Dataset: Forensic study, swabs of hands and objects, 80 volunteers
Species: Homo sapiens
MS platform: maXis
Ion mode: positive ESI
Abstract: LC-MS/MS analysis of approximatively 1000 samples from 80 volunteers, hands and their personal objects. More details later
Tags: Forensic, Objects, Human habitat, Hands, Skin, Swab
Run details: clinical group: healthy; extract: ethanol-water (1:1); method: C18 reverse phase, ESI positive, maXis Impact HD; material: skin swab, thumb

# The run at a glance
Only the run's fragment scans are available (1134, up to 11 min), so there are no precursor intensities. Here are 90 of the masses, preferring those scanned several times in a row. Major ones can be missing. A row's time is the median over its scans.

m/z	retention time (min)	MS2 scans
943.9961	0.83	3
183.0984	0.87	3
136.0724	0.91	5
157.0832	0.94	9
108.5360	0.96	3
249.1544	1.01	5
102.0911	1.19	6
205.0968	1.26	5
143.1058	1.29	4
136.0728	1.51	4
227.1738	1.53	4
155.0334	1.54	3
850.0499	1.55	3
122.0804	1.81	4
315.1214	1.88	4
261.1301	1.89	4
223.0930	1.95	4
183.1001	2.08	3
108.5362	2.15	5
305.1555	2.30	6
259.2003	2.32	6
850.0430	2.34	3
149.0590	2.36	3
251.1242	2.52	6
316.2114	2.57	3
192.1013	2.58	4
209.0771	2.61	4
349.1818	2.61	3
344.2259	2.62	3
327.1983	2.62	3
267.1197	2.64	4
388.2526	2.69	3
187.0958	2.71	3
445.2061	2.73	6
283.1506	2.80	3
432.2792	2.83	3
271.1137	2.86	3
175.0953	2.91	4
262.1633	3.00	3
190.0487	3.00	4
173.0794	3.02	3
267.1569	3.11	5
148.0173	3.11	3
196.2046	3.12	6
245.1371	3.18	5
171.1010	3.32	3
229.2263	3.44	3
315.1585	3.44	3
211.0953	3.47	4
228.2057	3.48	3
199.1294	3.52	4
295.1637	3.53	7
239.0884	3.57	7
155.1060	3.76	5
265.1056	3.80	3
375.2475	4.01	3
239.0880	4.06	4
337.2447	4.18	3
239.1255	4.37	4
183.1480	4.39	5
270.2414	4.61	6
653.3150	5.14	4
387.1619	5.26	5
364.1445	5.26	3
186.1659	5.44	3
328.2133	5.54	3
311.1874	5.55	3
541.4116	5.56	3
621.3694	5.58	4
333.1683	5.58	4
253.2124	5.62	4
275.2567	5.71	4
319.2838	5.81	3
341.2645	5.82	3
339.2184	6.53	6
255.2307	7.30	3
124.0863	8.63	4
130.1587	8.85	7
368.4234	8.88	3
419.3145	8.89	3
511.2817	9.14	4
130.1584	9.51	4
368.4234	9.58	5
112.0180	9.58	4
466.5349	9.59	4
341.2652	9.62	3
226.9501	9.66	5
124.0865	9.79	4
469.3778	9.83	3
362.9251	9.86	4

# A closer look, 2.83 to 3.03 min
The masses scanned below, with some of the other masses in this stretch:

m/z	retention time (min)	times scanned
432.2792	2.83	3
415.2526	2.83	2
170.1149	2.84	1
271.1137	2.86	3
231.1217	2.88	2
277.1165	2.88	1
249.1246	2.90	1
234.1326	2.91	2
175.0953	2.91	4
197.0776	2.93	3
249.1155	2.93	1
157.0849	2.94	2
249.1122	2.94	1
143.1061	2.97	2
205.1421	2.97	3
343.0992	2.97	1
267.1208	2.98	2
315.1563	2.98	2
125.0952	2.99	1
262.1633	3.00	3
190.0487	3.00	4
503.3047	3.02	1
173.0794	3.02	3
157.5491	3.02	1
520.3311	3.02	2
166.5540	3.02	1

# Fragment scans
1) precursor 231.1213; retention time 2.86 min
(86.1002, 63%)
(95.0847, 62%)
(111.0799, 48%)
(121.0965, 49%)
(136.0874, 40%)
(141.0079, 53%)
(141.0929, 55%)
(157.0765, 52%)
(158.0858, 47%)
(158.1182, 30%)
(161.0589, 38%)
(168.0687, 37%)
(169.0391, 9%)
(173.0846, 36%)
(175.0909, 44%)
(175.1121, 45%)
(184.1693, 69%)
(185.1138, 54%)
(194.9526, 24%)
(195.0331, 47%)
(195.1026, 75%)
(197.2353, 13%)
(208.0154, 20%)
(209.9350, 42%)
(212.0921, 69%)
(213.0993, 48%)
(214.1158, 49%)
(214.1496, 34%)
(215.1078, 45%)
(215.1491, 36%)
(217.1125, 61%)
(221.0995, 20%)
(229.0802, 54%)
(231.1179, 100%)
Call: By mass alone: 158.1182 C8H16NO2+, 121.0965 C4H13N2O2+, 95.0847 C7H11+.

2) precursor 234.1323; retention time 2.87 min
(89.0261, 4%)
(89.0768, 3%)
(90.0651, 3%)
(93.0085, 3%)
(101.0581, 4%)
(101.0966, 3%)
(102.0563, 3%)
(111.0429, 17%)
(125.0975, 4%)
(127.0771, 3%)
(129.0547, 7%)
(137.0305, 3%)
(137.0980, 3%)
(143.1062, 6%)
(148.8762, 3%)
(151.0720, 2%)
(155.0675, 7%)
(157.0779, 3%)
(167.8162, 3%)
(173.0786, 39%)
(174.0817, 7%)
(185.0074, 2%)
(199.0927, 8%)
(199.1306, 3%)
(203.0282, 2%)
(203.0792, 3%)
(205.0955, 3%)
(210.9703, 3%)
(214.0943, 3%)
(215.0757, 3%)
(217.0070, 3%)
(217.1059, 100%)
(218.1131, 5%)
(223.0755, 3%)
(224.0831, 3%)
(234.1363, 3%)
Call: Ion C10H20NO5+, likely [M+NH4]+ of C10H16O5; structure open. This scan alone may not settle the call. Confidence 0.93.
Fragment ions:
111.0429 C6H7O2+
129.0547 C6H9O3+
143.1062 C8H15O2+
217.1059 C10H17O5+
Candidates for C10H16O5 [M+NH4]+, with the chance of each:
Lactone G (AA-DEG), O=C1CCCCC(=O)OCCOCCO1, p=25%
not listed, p=75%

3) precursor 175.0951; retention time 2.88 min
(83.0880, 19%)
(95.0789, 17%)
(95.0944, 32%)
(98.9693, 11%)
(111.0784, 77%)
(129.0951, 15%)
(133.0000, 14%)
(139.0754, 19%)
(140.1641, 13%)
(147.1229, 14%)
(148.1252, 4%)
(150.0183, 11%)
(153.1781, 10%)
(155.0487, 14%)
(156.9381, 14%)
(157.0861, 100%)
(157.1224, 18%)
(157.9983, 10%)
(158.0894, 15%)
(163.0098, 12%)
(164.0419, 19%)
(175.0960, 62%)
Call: Best ion formula, uncertain: C8H15O4+. Some main peaks are unassigned, so the spectrum may be mixed.

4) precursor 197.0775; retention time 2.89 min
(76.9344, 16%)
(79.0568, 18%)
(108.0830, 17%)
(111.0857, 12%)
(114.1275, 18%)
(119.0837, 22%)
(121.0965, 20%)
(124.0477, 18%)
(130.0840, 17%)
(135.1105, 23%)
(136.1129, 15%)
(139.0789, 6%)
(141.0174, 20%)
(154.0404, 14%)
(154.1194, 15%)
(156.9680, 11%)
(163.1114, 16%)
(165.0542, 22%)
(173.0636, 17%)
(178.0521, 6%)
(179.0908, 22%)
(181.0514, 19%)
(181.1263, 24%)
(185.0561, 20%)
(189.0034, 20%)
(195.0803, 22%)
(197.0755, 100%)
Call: By mass alone: 121.0965 C4H13N2O2+.

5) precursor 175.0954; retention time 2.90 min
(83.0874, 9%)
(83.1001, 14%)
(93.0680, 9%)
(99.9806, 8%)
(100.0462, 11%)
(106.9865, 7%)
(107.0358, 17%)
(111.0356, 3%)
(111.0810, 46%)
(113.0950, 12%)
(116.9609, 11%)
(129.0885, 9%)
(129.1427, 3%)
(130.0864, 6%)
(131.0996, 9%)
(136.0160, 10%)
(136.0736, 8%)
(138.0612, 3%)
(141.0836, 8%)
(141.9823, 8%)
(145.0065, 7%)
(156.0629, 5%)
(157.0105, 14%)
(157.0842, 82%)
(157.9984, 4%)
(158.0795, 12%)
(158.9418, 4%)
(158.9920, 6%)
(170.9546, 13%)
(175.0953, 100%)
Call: Ion C8H15O4+, likely [M+H]+ of C8H14O4; structure open.

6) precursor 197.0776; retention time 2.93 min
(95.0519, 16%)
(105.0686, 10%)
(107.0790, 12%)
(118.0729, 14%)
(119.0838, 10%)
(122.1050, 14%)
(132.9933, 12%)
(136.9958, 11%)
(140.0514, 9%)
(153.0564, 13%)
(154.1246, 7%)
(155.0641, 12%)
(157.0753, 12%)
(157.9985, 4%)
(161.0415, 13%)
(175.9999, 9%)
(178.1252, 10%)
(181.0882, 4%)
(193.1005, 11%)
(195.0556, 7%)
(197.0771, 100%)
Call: Appears at about the same time as scan 5, and together they fit one molecule, C8H14O4, as [M+H]+ there and [M+Na]+ here. The ion is then C8H14NaO4+.

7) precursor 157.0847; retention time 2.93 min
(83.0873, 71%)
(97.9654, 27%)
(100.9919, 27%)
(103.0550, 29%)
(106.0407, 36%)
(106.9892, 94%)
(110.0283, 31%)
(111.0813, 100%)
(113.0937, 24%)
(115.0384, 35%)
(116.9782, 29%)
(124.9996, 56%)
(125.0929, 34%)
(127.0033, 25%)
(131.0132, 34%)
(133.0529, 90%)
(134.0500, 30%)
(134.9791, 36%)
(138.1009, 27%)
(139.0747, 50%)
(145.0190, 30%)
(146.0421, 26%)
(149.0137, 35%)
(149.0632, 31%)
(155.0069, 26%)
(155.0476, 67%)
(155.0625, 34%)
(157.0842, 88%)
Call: Best ion formula, uncertain: C8H13O3+. Some main peaks are unassigned, so the spectrum may be mixed.

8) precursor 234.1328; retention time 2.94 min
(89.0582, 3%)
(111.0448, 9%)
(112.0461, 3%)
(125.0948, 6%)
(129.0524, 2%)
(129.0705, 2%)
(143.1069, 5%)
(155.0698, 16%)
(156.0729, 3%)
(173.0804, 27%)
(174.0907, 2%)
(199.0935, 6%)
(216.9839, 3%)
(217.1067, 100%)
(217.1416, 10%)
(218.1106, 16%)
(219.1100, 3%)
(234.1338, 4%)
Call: [M+NH4]+ of C10H16O5, probably Lactone G (AA-DEG), O=C1CCCCC(=O)OCCOCCO1. Confidence 0.81.
Fragment ions:
111.0448 C6H7O2+
125.0948 C8H13O+
143.1069 C8H15O2+
155.0698 C8H11O3+
173.0804 C8H13O4+
217.1067 C10H17O5+
234.1338 C10H20NO5+ precursor
Candidates for C10H16O5 [M+NH4]+, with the chance of each:
Lactone G (AA-DEG), O=C1CCCCC(=O)OCCOCCO1, p=81%
not listed, p=19%

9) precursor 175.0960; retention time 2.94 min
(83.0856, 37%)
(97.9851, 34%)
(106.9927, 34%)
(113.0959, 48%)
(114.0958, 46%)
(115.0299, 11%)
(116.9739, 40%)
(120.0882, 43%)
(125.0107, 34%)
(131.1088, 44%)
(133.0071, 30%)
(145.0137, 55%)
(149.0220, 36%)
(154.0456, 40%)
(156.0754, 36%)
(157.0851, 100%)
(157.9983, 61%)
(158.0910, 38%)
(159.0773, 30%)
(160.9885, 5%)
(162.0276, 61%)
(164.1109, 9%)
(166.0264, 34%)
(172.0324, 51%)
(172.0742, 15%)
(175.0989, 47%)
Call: Ion C8H15O4+, likely [M+H]+ of C8H14O4; structure open. Some main peaks are unassigned, so the spectrum may be mixed.

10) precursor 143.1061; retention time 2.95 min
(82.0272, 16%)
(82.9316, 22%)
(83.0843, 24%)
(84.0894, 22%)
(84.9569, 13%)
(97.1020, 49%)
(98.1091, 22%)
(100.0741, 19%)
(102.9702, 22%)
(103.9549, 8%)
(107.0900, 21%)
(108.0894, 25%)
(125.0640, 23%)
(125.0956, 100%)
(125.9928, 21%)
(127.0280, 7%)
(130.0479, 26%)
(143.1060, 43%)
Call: Ion C8H15O2+, likely [M+H]+ of C8H14O2; structure open.

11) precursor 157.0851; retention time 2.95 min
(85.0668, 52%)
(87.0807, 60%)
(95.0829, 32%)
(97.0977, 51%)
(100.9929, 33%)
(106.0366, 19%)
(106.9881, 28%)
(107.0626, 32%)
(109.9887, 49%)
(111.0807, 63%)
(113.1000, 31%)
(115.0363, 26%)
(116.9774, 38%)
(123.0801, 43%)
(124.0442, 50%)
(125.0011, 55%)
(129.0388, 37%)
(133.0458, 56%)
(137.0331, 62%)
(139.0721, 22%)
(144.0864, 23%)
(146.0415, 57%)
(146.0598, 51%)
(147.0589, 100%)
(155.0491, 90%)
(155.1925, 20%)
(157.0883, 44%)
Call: Best ion formula, uncertain: C8H13O3+. Some main peaks are unassigned, so the spectrum may be mixed.

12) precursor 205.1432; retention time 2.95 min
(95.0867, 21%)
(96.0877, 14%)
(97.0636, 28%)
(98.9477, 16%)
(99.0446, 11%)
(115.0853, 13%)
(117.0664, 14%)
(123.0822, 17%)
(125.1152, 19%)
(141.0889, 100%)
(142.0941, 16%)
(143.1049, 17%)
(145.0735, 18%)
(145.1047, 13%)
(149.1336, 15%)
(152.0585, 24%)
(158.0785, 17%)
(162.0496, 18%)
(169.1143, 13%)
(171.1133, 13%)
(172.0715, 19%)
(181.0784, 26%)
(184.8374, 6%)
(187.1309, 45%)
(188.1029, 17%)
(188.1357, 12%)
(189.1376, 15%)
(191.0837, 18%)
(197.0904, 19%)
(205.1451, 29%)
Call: Ion formula C10H21O4+; adduct and structure open. This scan alone may not settle the call. Some main peaks are unassigned, so the spectrum may be mixed.

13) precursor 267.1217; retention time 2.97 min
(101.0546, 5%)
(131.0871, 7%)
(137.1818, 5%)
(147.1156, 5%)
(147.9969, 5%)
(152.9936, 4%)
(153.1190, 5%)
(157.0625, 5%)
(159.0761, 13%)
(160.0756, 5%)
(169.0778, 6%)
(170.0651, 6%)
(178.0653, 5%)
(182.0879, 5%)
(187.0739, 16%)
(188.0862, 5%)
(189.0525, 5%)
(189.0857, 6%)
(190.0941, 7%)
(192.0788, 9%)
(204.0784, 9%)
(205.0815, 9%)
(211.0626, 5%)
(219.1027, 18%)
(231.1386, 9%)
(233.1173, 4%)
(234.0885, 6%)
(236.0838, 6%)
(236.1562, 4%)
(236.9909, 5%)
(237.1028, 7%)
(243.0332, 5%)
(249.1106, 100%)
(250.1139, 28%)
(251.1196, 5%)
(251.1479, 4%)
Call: Ion C14H19O5+, likely [M+H]+ of C14H18O5; structure open. Confidence 0.78.
Fragment ions:
147.1156 C11H15+
187.0739 C12H11O2+
249.1106 C14H17O4+

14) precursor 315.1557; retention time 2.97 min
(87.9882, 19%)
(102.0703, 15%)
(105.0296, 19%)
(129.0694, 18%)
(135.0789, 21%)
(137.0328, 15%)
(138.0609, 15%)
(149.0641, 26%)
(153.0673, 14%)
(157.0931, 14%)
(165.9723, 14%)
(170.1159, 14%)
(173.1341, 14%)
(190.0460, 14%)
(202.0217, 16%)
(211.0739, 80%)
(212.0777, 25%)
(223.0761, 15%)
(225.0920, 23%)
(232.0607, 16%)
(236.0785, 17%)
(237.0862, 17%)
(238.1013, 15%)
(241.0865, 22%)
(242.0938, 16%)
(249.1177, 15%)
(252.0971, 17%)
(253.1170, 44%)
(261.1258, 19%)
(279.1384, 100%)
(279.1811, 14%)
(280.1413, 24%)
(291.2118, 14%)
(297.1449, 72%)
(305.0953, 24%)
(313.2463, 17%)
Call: Best ion formula, uncertain: C17H24NaO4+.

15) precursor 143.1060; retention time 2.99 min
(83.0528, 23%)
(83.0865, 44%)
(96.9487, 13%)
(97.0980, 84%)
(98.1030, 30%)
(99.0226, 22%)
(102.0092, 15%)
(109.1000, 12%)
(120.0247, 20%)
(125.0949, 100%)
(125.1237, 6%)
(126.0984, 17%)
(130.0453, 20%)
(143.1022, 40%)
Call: Ion formula C8H15O2+; adduct and structure open. This scan alone may not settle the call.

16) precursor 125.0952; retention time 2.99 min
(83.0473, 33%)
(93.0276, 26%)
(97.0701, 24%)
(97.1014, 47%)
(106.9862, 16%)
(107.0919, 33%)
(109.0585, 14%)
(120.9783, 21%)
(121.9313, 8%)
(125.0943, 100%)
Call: Ion C8H13O+, likely [M+H]+ of C8H12O; structure open.

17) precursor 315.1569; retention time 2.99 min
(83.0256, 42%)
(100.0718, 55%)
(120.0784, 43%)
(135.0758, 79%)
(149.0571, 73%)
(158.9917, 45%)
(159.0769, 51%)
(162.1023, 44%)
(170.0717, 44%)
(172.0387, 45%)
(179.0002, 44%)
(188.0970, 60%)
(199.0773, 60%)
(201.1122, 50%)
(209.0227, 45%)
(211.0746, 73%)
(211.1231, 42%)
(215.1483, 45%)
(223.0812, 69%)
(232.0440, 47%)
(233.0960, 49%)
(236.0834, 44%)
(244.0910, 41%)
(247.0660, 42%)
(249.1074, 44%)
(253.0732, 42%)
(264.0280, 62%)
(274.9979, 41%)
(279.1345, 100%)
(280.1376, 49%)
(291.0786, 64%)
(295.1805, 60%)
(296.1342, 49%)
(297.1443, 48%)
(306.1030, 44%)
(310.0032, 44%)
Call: Ion formula C19H23O4+; adduct and structure open. This scan alone may not settle the call. Some main peaks are unassigned, so the spectrum may be mixed.

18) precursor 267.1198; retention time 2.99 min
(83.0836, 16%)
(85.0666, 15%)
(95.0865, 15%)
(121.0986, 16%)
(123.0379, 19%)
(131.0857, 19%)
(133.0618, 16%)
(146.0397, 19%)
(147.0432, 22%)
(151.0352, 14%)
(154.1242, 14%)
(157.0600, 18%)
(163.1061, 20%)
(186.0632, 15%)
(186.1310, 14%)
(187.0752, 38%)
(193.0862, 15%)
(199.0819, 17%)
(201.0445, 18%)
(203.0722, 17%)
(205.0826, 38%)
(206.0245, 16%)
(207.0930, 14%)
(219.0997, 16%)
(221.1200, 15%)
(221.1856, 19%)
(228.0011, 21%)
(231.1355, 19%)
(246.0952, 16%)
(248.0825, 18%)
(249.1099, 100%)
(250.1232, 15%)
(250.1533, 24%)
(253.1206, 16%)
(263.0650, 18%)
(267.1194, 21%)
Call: Best ion formula, uncertain: C14H19O5+. This scan alone may not settle the call. Some main peaks are unassigned, so the spectrum may be mixed.

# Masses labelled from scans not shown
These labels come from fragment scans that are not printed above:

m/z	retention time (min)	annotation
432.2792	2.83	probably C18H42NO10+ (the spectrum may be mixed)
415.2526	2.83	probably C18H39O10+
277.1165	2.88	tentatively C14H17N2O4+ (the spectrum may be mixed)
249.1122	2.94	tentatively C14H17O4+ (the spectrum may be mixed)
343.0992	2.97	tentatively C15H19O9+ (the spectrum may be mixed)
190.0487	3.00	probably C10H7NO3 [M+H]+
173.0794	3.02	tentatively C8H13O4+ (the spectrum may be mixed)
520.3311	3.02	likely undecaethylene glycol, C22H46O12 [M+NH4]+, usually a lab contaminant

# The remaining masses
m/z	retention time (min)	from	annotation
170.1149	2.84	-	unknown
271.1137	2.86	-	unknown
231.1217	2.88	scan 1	unknown
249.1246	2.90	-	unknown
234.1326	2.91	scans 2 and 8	likely Lactone G (AA-DEG), C10H16O5 [M+NH4]+, usually a lab contaminant
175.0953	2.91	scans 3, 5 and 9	probably C8H14O4 [M+H]+
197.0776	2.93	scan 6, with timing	probably [M+Na]+ of the molecule that gives 175.0953 (C8H14O4)
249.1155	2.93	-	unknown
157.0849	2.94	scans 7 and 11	tentatively C8H13O3+ (the spectrum may be mixed)
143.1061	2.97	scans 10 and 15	probably C8H14O2 [M+H]+
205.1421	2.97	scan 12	probably C10H21O4+ (the spectrum may be mixed)
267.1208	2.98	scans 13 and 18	probably C14H18O5 [M+H]+
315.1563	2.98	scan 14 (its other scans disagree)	tentatively C17H24NaO4+
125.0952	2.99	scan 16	probably C8H12O [M+H]+
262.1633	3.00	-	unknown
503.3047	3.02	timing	probably [M+H]+ of the molecule that gives 520.3311 (likely undecaethylene glycol), usually a lab contaminant
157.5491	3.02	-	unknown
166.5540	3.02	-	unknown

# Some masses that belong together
- At 2.91 min, 2 masses probably come from one molecule, C8H14O4: 175.0953 [M+H]+ and 197.0776 [M+Na]+.
- At 3.02 min, 2 masses probably come from one molecule, likely undecaethylene glycol (C22H46O12), usually a lab contaminant: 520.3311 [M+NH4]+ and 503.3047 [M+H]+.